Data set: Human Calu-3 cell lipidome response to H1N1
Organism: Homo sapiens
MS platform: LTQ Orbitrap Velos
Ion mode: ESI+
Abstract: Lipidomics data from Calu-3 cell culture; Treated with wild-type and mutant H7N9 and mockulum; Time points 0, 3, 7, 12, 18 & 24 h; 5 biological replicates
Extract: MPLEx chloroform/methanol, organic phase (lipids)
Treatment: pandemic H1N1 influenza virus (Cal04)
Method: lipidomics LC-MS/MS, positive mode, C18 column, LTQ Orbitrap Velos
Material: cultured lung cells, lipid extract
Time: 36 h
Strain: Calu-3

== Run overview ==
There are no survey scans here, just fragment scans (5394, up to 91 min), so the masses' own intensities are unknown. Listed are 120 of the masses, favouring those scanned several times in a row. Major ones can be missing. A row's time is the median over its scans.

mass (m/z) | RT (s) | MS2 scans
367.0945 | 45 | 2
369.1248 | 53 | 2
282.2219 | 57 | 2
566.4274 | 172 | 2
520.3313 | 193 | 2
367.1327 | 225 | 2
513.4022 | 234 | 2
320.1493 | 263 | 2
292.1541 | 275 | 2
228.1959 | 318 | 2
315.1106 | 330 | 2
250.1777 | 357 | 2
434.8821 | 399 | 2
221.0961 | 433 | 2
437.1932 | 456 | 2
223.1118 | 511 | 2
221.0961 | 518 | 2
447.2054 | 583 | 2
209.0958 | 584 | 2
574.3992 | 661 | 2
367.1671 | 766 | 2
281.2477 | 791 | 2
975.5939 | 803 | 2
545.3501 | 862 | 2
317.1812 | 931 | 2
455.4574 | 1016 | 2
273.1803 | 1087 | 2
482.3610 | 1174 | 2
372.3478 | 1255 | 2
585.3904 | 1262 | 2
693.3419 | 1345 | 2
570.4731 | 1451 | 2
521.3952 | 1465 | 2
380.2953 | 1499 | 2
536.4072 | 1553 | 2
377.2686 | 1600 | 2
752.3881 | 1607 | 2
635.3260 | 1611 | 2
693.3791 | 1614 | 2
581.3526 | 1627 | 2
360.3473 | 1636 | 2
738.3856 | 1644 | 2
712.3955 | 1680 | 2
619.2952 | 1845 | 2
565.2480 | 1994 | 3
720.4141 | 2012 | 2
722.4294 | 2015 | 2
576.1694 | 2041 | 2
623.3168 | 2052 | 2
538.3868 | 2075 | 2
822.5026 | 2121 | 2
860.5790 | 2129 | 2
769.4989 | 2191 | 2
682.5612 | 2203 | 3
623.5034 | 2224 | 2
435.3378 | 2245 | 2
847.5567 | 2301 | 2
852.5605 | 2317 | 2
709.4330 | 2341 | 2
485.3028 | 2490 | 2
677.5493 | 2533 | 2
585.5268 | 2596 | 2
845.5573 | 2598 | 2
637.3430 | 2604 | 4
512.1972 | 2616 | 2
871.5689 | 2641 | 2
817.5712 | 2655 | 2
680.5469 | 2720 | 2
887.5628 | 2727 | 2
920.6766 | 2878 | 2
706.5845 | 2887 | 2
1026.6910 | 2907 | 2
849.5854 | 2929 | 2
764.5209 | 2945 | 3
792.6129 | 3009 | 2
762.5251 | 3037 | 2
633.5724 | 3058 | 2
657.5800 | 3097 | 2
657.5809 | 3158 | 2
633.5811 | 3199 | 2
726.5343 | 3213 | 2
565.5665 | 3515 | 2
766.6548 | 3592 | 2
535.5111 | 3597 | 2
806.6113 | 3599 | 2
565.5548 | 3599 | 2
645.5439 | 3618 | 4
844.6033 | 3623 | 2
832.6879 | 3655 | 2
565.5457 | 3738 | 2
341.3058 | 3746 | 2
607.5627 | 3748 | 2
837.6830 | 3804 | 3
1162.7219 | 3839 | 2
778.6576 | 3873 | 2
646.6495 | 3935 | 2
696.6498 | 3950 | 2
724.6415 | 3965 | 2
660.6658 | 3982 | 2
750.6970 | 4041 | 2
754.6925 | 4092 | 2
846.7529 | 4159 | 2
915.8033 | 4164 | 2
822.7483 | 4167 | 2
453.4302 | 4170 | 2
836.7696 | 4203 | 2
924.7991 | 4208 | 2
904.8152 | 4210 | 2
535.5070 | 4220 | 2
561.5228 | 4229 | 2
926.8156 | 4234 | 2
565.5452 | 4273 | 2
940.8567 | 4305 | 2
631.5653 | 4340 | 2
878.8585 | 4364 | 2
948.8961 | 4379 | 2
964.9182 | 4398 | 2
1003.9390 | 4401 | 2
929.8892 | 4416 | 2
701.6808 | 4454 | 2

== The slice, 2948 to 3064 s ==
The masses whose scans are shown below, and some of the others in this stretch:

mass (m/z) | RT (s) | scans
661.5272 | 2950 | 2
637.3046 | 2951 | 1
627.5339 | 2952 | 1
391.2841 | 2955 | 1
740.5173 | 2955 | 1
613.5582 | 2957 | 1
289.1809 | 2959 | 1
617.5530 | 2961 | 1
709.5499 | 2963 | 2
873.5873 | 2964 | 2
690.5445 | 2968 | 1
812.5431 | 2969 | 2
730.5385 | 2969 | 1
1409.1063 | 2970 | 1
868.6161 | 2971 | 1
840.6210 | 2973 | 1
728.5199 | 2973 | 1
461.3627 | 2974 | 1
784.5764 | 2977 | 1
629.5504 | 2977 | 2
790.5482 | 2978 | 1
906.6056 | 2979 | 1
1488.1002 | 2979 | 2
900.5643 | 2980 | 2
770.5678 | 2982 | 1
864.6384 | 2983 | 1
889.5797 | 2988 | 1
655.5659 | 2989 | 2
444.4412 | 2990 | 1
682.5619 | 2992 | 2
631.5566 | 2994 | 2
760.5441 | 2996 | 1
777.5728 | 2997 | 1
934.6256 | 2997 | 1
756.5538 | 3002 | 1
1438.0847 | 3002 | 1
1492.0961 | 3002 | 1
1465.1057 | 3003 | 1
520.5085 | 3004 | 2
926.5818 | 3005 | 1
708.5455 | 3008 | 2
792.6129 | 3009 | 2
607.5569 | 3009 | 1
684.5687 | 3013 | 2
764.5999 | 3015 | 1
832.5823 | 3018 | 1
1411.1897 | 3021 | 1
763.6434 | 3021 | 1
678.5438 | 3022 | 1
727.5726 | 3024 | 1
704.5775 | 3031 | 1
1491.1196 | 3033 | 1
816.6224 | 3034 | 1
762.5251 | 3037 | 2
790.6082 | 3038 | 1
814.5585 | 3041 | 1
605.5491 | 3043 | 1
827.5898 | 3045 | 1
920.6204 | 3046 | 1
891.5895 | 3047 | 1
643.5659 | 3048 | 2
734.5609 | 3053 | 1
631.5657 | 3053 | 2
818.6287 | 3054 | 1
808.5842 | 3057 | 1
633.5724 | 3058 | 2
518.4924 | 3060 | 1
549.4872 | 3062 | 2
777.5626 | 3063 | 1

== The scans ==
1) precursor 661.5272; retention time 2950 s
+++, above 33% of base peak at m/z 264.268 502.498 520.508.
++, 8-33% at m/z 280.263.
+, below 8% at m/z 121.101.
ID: Likely the lipid PE-Cer 34:1;O2 (C36H73N2O6P, [M+H]+).
Annotated peaks: 264.268 C18H34N+; 280.263 C18H34NO+; 502.498 C34H64NO+; 520.508 C34H66NO2+

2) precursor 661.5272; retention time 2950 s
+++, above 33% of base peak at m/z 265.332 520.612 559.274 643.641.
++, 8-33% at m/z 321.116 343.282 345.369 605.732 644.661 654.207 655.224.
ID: Ion formula C36H74N2O6P+; adduct and structure open. A better scan would help confirm this.

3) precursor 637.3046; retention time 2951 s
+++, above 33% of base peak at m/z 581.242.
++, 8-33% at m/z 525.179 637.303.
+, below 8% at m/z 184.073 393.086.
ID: [M+H]+ of C33H50O8P2; best candidate, uncertain: CC(C)(C)c1ccc(OP2(=O)OCC3(CO2)COP(=O)(Oc2ccc(C(C)(C)C)cc2C(C)(C)C)OC3)c(C(C)(C)C)c1. A better scan would help confirm this.
Annotated peaks: 393.086 C15H23O8P2+; 525.179 C25H35O8P2+; 581.242 C29H43O8P2+; 637.303 C33H51O8P2+ (precursor)
Ranked candidates for C33H50O8P2 [M+H]+: CC(C)(C)c1ccc(OP2(=O)OCC3(CO2)COP(=O)(Oc2ccc(C(C)(C)C)cc2C(C)(C)C)OC3)c(C(C)(C)C)c1: 51%; other: 49%

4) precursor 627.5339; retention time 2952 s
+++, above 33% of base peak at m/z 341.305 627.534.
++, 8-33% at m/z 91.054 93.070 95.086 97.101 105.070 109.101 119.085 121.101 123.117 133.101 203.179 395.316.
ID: Best ion formula, uncertain: C41H71O4+.
Annotated peaks: 91.054 C7H7+; 93.070 C7H9+; 95.086 C7H11+; 97.101 C7H13+; 105.070 C8H9+; 109.101 C8H13+; 119.085 C9H11+; 121.101 C9H13+; 123.117 C9H15+; 133.101 C10H13+; 203.179 C15H23+; 341.305 C21H41O3+; 395.316 C24H43O4+; 627.534 C41H71O4+ (precursor)

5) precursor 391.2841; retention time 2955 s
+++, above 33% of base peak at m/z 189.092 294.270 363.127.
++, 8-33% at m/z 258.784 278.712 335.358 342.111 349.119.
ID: Best ion formula, uncertain: C24H39O4+. A better scan would help confirm this. Some main peaks are unassigned, so the spectrum may be mixed.

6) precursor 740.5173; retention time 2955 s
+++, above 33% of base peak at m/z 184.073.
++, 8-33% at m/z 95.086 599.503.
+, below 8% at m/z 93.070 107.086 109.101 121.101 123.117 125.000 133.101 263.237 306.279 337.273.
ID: Ion formula C41H75NO8P+; adduct and structure open.
Annotated peaks: 95.086 C7H11+; 109.101 C8H13+; 123.117 C9H15+; 125.000 C2H6O4P+; 184.073 C5H15NO4P+; 263.237 C18H31O+; 599.503 C39H67O4+

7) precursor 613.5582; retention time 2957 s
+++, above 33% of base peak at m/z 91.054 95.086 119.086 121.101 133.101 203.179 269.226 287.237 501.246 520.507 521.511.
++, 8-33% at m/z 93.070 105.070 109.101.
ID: Best ion formula, uncertain: C41H73O3+.
Annotated peaks: 91.054 C7H7+; 93.070 C7H9+; 95.086 C7H11+; 105.070 C8H9+; 109.101 C8H13+; 119.086 C9H11+; 121.101 C9H13+; 133.101 C10H13+; 203.179 C15H23+; 269.226 C20H29+; 287.237 C20H31O+
Ranked candidates for C41H72O3 [M+H]+: CCCCCC=CCC=CCC=CCC=CCCCC(=O)OC(=O)CCCCCCCCCCCCCCCCCCCC (in silico): 9%; CCCCCC=CCC=CCC=CCC=CCCCC(=O)OCC(=O)CCCCCCCCCCCCCCCCCCC (in silico): 3%; CCCCCC=CCC=CCC=CCC=CCCCC(=O)OCCCCCCCCCCCCCCCCCCCCC=O (in silico): 3%; other: 85%

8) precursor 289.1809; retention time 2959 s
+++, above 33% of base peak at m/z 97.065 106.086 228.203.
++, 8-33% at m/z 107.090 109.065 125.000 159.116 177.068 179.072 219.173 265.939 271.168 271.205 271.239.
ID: Small ions: 159.116 C12H15+, 109.065 C7H9O+, 97.065 C6H9O+.

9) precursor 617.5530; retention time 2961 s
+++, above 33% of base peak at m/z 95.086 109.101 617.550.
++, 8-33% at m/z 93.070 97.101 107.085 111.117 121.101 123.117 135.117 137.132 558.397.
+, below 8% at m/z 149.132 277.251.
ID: Ion formula C40H73O4+; adduct and structure open.
Annotated peaks: 93.070 C7H9+; 95.086 C7H11+; 97.101 C7H13+; 107.085 C8H11+; 109.101 C8H13+; 111.117 C8H15+; 121.101 C9H13+; 123.117 C9H15+; 135.117 C10H15+; 137.132 C10H17+; 149.132 C11H17+; 277.251 C19H33O+; 617.550 C40H73O4+ (precursor)

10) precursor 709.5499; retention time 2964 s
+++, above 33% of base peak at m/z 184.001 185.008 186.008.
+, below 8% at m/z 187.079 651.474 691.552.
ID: Ranked ion formulas (unconfirmed): C37H78N2O8P+ 0.15.

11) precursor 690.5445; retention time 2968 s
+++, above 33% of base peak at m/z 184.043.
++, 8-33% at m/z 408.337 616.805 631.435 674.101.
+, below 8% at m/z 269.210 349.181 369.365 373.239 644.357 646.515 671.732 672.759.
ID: Best ion formula, uncertain: C38H77NO7P+.

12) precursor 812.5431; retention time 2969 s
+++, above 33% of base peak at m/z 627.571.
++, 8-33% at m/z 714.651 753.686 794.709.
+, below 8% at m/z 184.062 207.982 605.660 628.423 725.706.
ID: Best ion formula, uncertain: C44H79NO10P+.
Annotated peaks: 627.571 C42H75O3+

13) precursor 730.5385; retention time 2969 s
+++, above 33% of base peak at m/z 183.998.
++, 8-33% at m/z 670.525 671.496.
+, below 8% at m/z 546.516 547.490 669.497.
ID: Best ion formula, uncertain: C40H77NO8P+. A better scan would help confirm this. Some main peaks are unassigned, so the spectrum may be mixed.

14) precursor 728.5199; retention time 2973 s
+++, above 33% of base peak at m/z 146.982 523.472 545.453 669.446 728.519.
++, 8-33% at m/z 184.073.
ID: Likely formula C38H76NO8P ([M+Na]+, ion C38H76NNaO8P+). Class: Glycerophospholipids.
Annotated peaks: 146.982 C2H5NaO4P+; 669.446 C35H67NaO8P+; 728.519 C38H76NNaO8P+ (precursor)

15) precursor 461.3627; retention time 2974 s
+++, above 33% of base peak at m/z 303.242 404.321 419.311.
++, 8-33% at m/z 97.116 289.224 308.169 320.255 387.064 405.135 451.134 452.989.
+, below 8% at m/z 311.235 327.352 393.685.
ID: Best ion formula, uncertain: C29H49O4+. A better scan would help confirm this.

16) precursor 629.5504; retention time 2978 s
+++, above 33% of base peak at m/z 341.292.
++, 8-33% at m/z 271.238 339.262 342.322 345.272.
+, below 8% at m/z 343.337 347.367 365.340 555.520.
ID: Best ion formula, uncertain: C41H73O4+. Some main peaks are unassigned, so the spectrum may be mixed.

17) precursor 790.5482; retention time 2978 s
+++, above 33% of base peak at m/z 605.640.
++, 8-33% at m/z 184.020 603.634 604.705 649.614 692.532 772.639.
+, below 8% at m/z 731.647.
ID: Best ion formula, uncertain: C42H79NO10P+. The selected precursor is its M+2 isotope peak.

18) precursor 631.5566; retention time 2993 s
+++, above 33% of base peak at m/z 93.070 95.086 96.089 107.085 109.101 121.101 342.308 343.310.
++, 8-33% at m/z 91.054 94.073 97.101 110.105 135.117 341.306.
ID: Small ions: 135.117 C10H15+, 121.101 C9H13+, 109.101 C8H13+, 107.085 C8H11+, 97.101 C7H13+, 95.086 C7H11+, 93.070 C7H9+, 91.054 C7H7+. Possible markers: 91.054 (benzyl or tropylium).

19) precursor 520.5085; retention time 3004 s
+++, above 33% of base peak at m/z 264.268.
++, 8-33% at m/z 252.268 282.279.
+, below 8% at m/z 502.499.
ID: Cer 18:1;O2/16:0, C34H67NO3, [M+H-H2O]+; ceramide by its class-specific fragments.
Annotated peaks: 252.268 C17H34N+; 264.268 C18H34N+; 282.279 C18H36NO+

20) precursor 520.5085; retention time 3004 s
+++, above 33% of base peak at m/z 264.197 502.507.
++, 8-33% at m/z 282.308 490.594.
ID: Ion formula C34H66NO2+; adduct and structure open. A better scan would help confirm this. Some main peaks are unassigned, so the spectrum may be mixed.

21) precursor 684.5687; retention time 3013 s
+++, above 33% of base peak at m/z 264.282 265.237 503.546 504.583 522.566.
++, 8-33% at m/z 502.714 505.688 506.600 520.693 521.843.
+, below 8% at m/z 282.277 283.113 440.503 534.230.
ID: Reads as inorganic or metal-containing ion.

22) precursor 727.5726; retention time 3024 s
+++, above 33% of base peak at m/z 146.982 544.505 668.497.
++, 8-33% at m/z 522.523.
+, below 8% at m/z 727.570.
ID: Likely formula C39H81N2O6P ([M+Na]+, ion C39H81N2NaO6P+). Class: Sphingolipids.
Annotated peaks: 146.982 C2H5NaO4P+; 522.523 C34H68NO2+; 668.497 C36H72NNaO6P+; 727.570 C39H81N2NaO6P+ (precursor)

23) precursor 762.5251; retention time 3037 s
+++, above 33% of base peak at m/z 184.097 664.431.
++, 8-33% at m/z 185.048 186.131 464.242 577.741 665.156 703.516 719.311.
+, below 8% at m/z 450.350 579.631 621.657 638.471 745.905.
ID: Likely formula C40H76NO10P ([M+H]+, ion C40H77NO10P+). A better scan would help confirm this.
Annotated peaks: 184.097 C9H14NO3+; 464.242 C21H39NO8P+; 664.431 C37H63NO7P+

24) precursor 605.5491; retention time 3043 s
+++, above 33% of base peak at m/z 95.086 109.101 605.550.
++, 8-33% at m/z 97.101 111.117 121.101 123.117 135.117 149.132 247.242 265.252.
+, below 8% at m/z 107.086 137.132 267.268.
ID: Likely formula C39H74O5 ([M+H-H2O]+, ion C39H73O4+).
Annotated peaks: 95.086 C7H11+; 97.101 C7H13+; 107.086 C8H11+; 109.101 C8H13+; 111.117 C8H15+; 121.101 C9H13+; 123.117 C9H15+; 135.117 C10H15+; 137.132 C10H17+; 149.132 C11H17+; 247.242 C18H31+; 265.252 C18H33O+; 267.268 C18H35O+; 605.550 C39H73O4+ (precursor)

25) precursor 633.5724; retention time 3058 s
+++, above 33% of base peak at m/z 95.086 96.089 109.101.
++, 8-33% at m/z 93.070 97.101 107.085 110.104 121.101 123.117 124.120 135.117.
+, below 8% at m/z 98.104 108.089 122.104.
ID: Small ions: 135.117 C10H15+, 123.117 C9H15+, 121.101 C9H13+, 109.101 C8H13+, 107.085 C8H11+, 97.101 C7H13+, 95.086 C7H11+, 93.070 C7H9+.

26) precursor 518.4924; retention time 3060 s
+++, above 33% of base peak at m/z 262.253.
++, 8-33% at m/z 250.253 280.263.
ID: Ion formula C34H64NO2+; adduct and structure open.
Annotated peaks: 250.253 C17H32N+; 262.253 C18H32N+; 280.263 C18H34NO+

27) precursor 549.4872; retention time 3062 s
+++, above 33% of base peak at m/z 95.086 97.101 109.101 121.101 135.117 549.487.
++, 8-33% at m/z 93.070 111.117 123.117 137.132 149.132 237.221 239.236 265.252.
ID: Likely formula C35H66O5 ([M+H-H2O]+, ion C35H65O4+). Class: Glycerolipids.
Annotated peaks: 93.070 C7H9+; 95.086 C7H11+; 97.101 C7H13+; 109.101 C8H13+; 111.117 C8H15+; 121.101 C9H13+; 123.117 C9H15+; 135.117 C10H15+; 137.132 C10H17+; 149.132 C11H17+; 237.221 C16H29O+; 239.236 C16H31O+; 265.252 C18H33O+; 549.487 C35H65O4+ (precursor)

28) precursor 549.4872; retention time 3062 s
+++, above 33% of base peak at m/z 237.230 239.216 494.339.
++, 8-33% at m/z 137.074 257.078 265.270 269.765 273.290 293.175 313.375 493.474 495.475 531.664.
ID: Ion formula C35H65O4+; adduct and structure open. A better scan would help confirm this.

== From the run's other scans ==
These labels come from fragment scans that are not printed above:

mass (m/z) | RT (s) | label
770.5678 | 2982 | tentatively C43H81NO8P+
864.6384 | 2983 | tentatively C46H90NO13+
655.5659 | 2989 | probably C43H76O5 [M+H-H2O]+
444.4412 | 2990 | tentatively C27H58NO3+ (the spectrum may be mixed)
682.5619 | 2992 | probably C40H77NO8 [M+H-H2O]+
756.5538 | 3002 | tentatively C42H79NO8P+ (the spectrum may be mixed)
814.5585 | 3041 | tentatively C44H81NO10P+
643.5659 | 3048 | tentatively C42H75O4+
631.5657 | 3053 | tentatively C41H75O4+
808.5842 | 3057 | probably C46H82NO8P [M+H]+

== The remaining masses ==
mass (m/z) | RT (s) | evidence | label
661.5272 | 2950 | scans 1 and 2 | likely PE-Cer 34:1;O2, C36H73N2O6P [M+H]+
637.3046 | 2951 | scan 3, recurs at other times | tentatively CC(C)(C)c1ccc(OP2(=O)OCC3(CO2)COP(=O)(Oc2ccc(C(C)(C)C)cc2C(C)(C)C)OC3)c(C(C)(C)C)c1, C33H50O8P2 [M+H]+, usually a lab contaminant (perhaps background, or a peak's tail)
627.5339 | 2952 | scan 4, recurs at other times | tentatively C41H71O4+ (perhaps background, or a peak's tail)
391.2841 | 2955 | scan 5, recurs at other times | tentatively C24H39O4+ (the spectrum may be mixed) (perhaps background, or a peak's tail)
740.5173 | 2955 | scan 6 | C41H75NO8P+
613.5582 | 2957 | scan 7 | tentatively C41H73O3+
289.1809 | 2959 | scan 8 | not assigned
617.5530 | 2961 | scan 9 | C40H73O4+
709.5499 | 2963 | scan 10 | not assigned
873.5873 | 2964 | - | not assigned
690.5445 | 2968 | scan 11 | tentatively C38H77NO7P+
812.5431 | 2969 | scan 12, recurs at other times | tentatively C44H79NO10P+ (perhaps background, or a peak's tail)
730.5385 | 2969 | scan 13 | tentatively C40H77NO8P+ (the spectrum may be mixed)
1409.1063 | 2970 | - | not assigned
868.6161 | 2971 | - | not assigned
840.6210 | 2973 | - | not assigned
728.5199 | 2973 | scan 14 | probably C38H76NO8P [M+Na]+
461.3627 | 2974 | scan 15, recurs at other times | tentatively C29H49O4+ (perhaps background, or a peak's tail)
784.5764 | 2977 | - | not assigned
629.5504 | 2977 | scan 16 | tentatively C41H73O4+ (the spectrum may be mixed)
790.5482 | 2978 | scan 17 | perhaps an isotope peak of C42H79NO10P+
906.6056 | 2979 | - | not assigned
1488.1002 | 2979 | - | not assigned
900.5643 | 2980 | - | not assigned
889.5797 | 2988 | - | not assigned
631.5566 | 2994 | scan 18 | not assigned
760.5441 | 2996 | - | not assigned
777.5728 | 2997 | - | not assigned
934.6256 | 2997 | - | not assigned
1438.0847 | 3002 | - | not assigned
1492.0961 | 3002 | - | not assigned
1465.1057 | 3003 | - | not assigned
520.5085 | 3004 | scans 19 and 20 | Cer 18:1;O2/16:0, C34H67NO3 [M+H-H2O]+
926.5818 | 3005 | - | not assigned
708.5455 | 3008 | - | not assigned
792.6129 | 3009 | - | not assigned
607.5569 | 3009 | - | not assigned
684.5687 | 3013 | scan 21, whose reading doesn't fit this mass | not assigned
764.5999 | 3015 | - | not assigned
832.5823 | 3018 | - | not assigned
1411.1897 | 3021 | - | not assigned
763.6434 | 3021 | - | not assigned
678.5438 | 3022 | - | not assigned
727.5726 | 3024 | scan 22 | probably C39H81N2O6P [M+Na]+
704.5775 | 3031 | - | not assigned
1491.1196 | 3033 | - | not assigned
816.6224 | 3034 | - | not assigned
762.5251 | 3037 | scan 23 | probably C40H76NO10P [M+H]+
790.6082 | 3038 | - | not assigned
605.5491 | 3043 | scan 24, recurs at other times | probably C39H74O5 [M+H-H2O]+ (perhaps background, or a peak's tail)
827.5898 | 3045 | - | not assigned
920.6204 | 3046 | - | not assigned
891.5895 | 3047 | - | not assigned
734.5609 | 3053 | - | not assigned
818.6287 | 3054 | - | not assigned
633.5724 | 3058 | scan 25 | not assigned
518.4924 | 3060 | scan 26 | C34H64NO2+
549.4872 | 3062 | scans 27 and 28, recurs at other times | probably C35H66O5 [M+H-H2O]+ (perhaps background, or a peak's tail)
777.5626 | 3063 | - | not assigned